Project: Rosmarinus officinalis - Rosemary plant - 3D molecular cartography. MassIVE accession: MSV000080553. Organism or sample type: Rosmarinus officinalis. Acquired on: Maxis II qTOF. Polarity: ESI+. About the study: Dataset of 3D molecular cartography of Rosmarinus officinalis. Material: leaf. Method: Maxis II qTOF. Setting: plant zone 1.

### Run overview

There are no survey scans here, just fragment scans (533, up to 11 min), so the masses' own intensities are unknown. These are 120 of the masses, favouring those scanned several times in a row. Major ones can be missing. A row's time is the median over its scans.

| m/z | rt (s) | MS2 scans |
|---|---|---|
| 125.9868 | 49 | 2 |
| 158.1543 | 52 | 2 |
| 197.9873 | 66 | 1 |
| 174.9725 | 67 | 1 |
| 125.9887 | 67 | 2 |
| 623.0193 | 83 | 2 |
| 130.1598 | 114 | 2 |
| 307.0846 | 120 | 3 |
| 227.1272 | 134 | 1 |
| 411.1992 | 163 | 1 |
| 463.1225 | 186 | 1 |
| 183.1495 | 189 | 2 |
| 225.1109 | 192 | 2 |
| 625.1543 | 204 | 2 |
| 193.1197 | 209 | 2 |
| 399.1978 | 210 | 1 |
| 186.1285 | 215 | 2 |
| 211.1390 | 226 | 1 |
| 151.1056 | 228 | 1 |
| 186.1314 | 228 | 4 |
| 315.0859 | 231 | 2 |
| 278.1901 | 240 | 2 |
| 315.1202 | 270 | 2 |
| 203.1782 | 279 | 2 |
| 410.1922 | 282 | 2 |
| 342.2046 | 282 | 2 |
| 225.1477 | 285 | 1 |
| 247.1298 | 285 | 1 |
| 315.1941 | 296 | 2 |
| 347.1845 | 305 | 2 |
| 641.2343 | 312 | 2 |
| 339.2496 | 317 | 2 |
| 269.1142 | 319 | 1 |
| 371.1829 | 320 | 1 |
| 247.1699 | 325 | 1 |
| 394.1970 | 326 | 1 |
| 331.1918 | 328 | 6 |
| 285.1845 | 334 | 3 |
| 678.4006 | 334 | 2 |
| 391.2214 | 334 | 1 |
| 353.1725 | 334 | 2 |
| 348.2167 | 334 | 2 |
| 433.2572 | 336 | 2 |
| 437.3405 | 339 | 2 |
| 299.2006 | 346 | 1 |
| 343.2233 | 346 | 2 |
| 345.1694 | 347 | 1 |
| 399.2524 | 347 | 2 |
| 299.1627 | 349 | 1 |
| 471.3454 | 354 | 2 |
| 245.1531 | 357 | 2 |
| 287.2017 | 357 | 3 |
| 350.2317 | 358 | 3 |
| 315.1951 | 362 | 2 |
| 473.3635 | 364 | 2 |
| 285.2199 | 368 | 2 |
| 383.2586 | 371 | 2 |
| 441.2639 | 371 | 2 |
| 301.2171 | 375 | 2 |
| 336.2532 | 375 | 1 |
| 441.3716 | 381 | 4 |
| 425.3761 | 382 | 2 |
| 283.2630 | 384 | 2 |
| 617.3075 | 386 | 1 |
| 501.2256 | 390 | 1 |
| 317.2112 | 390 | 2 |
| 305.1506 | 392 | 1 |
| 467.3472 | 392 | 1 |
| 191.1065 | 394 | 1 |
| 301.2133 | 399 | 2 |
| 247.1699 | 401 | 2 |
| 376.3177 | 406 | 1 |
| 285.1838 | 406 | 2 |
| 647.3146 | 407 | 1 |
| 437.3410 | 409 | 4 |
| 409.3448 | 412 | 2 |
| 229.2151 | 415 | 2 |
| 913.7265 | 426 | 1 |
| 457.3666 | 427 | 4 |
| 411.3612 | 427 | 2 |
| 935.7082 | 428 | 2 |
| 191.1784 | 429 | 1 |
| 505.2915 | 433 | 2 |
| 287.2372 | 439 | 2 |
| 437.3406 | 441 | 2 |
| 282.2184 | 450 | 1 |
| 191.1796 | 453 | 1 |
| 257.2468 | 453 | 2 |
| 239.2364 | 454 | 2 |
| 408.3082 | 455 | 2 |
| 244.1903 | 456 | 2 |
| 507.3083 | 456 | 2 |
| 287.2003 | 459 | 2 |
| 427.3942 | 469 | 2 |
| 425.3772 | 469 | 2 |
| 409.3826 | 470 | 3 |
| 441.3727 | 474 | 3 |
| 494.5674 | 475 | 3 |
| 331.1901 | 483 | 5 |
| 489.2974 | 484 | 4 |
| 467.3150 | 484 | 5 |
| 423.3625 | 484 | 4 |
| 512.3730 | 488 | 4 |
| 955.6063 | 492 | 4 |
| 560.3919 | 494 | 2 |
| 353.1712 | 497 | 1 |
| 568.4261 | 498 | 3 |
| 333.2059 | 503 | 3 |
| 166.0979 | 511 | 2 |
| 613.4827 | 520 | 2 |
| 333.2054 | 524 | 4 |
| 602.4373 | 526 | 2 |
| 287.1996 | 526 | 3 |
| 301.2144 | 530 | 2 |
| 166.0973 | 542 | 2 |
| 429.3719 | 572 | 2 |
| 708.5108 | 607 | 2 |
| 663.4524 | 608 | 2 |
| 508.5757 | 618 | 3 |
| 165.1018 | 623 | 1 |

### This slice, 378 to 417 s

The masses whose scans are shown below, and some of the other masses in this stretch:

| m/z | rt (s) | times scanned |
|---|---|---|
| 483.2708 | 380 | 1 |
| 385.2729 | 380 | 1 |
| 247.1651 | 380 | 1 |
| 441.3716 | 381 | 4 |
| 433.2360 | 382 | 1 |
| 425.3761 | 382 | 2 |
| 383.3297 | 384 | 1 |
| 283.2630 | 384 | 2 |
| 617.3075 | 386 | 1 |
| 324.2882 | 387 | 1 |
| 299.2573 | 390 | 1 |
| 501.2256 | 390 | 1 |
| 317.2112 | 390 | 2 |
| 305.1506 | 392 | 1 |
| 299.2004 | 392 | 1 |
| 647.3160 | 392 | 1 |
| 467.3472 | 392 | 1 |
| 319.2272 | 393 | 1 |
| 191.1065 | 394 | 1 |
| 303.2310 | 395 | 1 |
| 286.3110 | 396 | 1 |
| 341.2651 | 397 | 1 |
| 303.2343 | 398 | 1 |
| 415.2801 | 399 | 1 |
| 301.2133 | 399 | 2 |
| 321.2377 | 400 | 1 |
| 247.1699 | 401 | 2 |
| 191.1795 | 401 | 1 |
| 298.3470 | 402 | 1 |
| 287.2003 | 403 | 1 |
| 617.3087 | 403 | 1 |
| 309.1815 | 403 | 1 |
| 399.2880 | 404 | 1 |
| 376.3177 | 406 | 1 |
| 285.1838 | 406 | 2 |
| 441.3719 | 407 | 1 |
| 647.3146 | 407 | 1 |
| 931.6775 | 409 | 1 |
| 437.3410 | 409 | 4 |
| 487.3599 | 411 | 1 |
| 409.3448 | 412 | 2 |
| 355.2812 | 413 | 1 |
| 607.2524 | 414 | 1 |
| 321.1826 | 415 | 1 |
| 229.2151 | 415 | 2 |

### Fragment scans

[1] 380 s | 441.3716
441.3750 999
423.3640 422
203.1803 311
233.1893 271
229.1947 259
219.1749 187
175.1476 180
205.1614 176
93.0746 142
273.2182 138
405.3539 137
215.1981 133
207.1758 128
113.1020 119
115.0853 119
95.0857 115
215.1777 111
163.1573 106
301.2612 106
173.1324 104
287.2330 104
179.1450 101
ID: Composition C30H49O2+; not identified further.
Peak assignments:
m/z 95.0857 C7H11+
m/z 173.1324 C13H17+
m/z 175.1476 C13H19+
m/z 203.1803 C15H23+
m/z 215.1777 C16H23+
m/z 219.1749 C15H23O+
m/z 229.1947 C17H25+
m/z 233.1893 C16H25O+
m/z 405.3539 C30H45+
m/z 423.3640 C30H47O+
m/z 441.3750 precursor

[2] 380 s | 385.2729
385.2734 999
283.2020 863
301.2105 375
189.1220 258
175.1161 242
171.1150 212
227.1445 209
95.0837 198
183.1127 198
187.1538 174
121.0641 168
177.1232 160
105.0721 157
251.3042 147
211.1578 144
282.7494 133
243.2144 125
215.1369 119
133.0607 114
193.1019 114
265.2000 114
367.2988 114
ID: Best ion formula, uncertain: C25H37O3+. Some main peaks are unassigned, so the spectrum may be mixed.

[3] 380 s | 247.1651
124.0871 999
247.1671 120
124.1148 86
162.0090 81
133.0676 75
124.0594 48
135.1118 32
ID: Composition C12H19N6+; not identified further. This scan alone may not settle the call.
Peak assignments:
m/z 124.0871 C6H10N3+
m/z 247.1671 precursor

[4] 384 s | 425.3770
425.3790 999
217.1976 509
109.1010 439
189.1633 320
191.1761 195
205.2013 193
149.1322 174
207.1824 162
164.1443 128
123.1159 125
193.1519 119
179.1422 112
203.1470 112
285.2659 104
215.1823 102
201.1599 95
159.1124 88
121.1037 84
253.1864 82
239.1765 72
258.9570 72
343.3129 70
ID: Best ion formula, uncertain: C30H49O+.

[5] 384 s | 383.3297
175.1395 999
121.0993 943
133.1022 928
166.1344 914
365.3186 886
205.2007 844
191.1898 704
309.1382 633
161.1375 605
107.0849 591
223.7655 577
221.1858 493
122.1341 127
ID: Best ion formula, uncertain: C27H43O+.

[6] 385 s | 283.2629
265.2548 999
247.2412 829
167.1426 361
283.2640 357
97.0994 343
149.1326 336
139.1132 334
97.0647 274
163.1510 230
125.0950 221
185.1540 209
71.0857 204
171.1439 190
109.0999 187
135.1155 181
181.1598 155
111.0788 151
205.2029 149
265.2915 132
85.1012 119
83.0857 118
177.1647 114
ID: A weak lead: FA 18:1, C18H34O2, [M+H]+.
Peak assignments:
m/z 71.0857 C5H11+
m/z 83.0857 C6H11+
m/z 85.1012 C6H13+
m/z 97.0647 C6H9O+
m/z 109.0999 C8H13+
m/z 125.0950 C8H13O+
m/z 135.1155 C10H15+
m/z 149.1326 C11H17+
m/z 167.1426 C11H19O+
m/z 181.1598 C12H21O+
m/z 185.1540 C11H21O2+
m/z 247.2412 C18H31+
m/z 283.2640 precursor

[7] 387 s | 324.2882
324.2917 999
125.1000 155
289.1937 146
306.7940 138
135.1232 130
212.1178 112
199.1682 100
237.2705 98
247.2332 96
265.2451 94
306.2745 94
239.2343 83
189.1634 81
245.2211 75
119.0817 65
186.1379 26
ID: Best ion formula, uncertain: C20H38NO2+. This scan alone may not settle the call.

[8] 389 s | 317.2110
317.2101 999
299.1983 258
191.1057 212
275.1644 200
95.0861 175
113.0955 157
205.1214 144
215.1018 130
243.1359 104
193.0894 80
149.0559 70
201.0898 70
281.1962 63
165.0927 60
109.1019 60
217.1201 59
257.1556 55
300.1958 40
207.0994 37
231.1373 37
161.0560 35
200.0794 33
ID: Likely formula C20H28O3 ([M+H]+, ion C20H29O3+).
Peak assignments:
m/z 95.0861 C7H11+
m/z 109.1019 C8H13+
m/z 113.0955 C7H13O+
m/z 191.1057 C12H15O2+
m/z 201.0898 C13H13O2+
m/z 205.1214 C13H17O2+
m/z 231.1373 C15H19O2+
m/z 243.1359 C16H19O2+
m/z 275.1644 C17H23O3+
m/z 299.1983 C20H27O2+
m/z 317.2101 precursor
Structure candidates for C20H28O3 [M+H]+, most likely first:
11-Hydroxysugiol, CC(C)c1cc2c(c(O)c1O)C1(C)CCCC(C)(C)C1CC2=O (0.09)
CC(C)c1cc2c(c(O)c1O)C1(C)CCCC(C)(C)C1C(=O)C2 (0.06)
CC(C)c1cc(O)c2c(c1O)C(=O)CC1C(C)(C)CCCC21C (0.04)
other (0.81)

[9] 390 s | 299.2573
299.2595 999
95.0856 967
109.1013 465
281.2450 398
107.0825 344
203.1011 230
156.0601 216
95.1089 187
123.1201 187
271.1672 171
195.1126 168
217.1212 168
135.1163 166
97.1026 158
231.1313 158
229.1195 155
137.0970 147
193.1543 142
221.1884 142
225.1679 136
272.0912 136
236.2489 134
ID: Composition C18H35O3+; not identified further.

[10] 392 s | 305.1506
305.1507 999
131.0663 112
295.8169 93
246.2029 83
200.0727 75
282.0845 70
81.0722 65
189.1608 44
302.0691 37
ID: Composition C19H22NaO2+; not identified further. Another ion of the same compound would help confirm this.

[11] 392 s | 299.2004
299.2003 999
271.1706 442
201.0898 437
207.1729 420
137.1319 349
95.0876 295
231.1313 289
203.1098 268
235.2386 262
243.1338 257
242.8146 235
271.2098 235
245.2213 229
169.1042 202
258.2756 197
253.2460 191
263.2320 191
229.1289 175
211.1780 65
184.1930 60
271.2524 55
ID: Best ion formula, uncertain: C20H27O2+.

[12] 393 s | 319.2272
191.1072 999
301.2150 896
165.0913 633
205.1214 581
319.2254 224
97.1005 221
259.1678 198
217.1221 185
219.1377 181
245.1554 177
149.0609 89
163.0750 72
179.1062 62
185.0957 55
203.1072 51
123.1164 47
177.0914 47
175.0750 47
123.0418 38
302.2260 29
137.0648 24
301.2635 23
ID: Composition C20H31O3+; not identified further. Likely class: Prenol lipids.
Peak assignments:
m/z 97.1005 C7H13+
m/z 123.1164 C9H15+
m/z 163.0750 C10H11O2+
m/z 165.0913 C10H13O2+
m/z 175.0750 C11H11O2+
m/z 177.0914 C11H13O2+
m/z 179.1062 C11H15O2+
m/z 191.1072 C12H15O2+
m/z 203.1072 C13H15O2+
m/z 205.1214 C13H17O2+
m/z 217.1221 C14H17O2+
m/z 219.1377 C14H19O2+
m/z 259.1678 C17H23O2+
m/z 301.2150 C20H29O2+
m/z 319.2254 precursor

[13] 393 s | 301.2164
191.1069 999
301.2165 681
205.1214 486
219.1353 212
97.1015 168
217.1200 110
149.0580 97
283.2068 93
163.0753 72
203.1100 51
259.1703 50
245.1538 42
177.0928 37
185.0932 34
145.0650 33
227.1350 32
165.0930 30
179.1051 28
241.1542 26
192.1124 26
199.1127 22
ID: Composition C20H29O2+; not identified further. Likely class: Prenol lipids.
Peak assignments:
m/z 97.1015 C7H13+
m/z 163.0753 C10H11O2+
m/z 191.1069 C12H15O2+
m/z 205.1214 C13H17O2+
m/z 245.1538 C16H21O2+
m/z 259.1703 C17H23O2+
m/z 283.2068 C20H27O+
m/z 301.2165 precursor
Structure candidates for C20H28O2 [M+H]+, most likely first:
Sugiol, CC(C)c1cc2c(cc1O)C1(C)CCCC(C)(C)C1CC2=O (0.08)
CC(C)C1=CC2=C(C(=O)C1=O)C1(C)CCCC(C)(C)C1CC2 (0.04)
other (0.88)

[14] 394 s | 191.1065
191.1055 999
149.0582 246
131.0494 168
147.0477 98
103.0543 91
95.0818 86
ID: Composition C12H15O2+; not identified further. This scan alone may not settle the call.

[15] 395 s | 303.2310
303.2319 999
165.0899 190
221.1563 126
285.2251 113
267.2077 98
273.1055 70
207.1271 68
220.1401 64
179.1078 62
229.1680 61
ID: Best ion formula, uncertain: C20H31O2+.

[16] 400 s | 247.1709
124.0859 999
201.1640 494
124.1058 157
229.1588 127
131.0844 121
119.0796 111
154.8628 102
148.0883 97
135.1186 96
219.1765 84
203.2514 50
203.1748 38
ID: Best ion formula, uncertain: C16H23O2+. This scan alone may not settle the call. Some main peaks are unassigned, so the spectrum may be mixed.

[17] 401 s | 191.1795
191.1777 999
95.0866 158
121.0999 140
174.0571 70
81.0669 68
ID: Composition C14H23+; not identified further.
Peak assignments:
m/z 95.0866 C7H11+
m/z 121.0999 C9H13+
m/z 191.1777 precursor

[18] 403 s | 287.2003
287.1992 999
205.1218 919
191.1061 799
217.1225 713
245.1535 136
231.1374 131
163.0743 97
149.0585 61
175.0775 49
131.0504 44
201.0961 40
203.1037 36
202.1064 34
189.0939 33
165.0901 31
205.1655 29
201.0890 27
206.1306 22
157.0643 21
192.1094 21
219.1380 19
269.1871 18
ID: Composition C19H27O2+; not identified further. Likely class: Prenol lipids.
Peak assignments:
m/z 149.0585 C9H9O2+
m/z 163.0743 C10H11O2+
m/z 191.1061 C12H15O2+
m/z 205.1218 C13H17O2+
m/z 217.1225 C14H17O2+
m/z 231.1374 C15H19O2+
m/z 245.1535 C16H21O2+
m/z 287.1992 precursor

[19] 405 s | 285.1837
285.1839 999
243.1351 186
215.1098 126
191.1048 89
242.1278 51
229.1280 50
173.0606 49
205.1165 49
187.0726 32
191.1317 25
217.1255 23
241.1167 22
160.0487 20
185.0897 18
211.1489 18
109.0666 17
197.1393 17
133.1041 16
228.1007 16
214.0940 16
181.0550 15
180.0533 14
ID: Composition C19H25O2+; not identified further. This scan alone may not settle the call.

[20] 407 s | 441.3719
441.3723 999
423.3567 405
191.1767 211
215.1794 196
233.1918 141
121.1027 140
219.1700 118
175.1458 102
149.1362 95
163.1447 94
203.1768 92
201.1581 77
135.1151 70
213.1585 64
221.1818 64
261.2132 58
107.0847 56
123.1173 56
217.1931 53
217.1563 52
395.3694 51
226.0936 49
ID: Composition C30H49O2+; not identified further.

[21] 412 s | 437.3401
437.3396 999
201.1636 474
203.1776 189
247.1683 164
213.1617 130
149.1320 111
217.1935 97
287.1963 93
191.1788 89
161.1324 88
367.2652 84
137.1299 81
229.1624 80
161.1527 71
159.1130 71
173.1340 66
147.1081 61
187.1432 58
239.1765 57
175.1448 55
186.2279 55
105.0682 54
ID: Composition C30H45O2+; not identified further. Likely class: Prenol lipids.
Peak assignments:
m/z 149.1320 C11H17+
m/z 161.1324 C12H17+
m/z 161.1527 C9H21O2+
m/z 191.1788 C14H23+
m/z 201.1636 C15H21+
m/z 217.1935 C16H25+
m/z 247.1683 C16H23O2+
m/z 367.2652 C25H35O2+
m/z 437.3396 precursor

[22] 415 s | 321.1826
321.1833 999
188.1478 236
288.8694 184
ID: Best ion formula, uncertain: C20H26NaO2+. Another ion of the same compound would help confirm this.

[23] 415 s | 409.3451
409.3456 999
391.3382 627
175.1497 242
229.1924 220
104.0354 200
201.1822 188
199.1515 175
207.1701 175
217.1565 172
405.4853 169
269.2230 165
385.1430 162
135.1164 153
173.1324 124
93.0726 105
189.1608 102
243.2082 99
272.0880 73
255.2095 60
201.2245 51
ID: Best ion formula, uncertain: C29H45O+. This scan alone may not settle the call.

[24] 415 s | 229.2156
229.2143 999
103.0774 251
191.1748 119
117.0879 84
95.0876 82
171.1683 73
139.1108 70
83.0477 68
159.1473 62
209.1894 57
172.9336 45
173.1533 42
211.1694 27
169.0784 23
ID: Best ion formula, uncertain: C14H29O2+.

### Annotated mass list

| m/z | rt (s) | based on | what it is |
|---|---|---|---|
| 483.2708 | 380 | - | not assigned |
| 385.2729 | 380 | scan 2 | tentatively C25H37O3+ (the spectrum may be mixed) |
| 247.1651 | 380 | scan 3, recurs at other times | probably C12H19N6+ (perhaps background, or a peak's tail) |
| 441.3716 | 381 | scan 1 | C30H49O2+ |
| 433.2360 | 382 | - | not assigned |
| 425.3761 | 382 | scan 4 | tentatively C30H49O+ |
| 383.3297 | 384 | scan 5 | tentatively C27H43O+ |
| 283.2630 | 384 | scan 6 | tentatively FA 18:1, C18H34O2 [M+H]+ |
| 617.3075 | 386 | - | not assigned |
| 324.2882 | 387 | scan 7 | tentatively C20H38NO2+ |
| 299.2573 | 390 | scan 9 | probably C18H35O3+ |
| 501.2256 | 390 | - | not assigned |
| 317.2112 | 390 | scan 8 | probably C20H28O3 [M+H]+ |
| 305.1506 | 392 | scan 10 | probably C19H22NaO2+ |
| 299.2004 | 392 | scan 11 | tentatively C20H27O2+ |
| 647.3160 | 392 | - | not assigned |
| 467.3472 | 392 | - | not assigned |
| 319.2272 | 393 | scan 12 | C20H31O3+ |
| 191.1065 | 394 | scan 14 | probably C12H15O2+ |
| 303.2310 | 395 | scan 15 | tentatively C20H31O2+ |
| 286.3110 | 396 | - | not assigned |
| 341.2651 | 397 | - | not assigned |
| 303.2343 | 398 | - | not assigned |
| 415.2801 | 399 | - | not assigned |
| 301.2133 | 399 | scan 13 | C20H29O2+ |
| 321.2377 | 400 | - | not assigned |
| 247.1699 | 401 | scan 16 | tentatively C16H23O2+ (the spectrum may be mixed) |
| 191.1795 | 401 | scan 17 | C14H23+ |
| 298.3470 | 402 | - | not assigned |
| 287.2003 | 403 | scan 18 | C19H27O2+ |
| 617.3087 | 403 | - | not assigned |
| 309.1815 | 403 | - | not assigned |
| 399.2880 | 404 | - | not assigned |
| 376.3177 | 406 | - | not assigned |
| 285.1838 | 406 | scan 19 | probably C19H25O2+ |
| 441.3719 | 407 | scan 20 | probably C30H49O2+ |
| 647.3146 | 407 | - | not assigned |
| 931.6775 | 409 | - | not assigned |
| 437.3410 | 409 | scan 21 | C30H45O2+ |
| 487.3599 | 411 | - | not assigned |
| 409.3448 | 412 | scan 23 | tentatively C29H45O+ |
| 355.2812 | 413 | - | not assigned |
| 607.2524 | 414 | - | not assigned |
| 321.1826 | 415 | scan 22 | tentatively C20H26NaO2+ |
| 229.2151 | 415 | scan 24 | tentatively C14H29O2+ |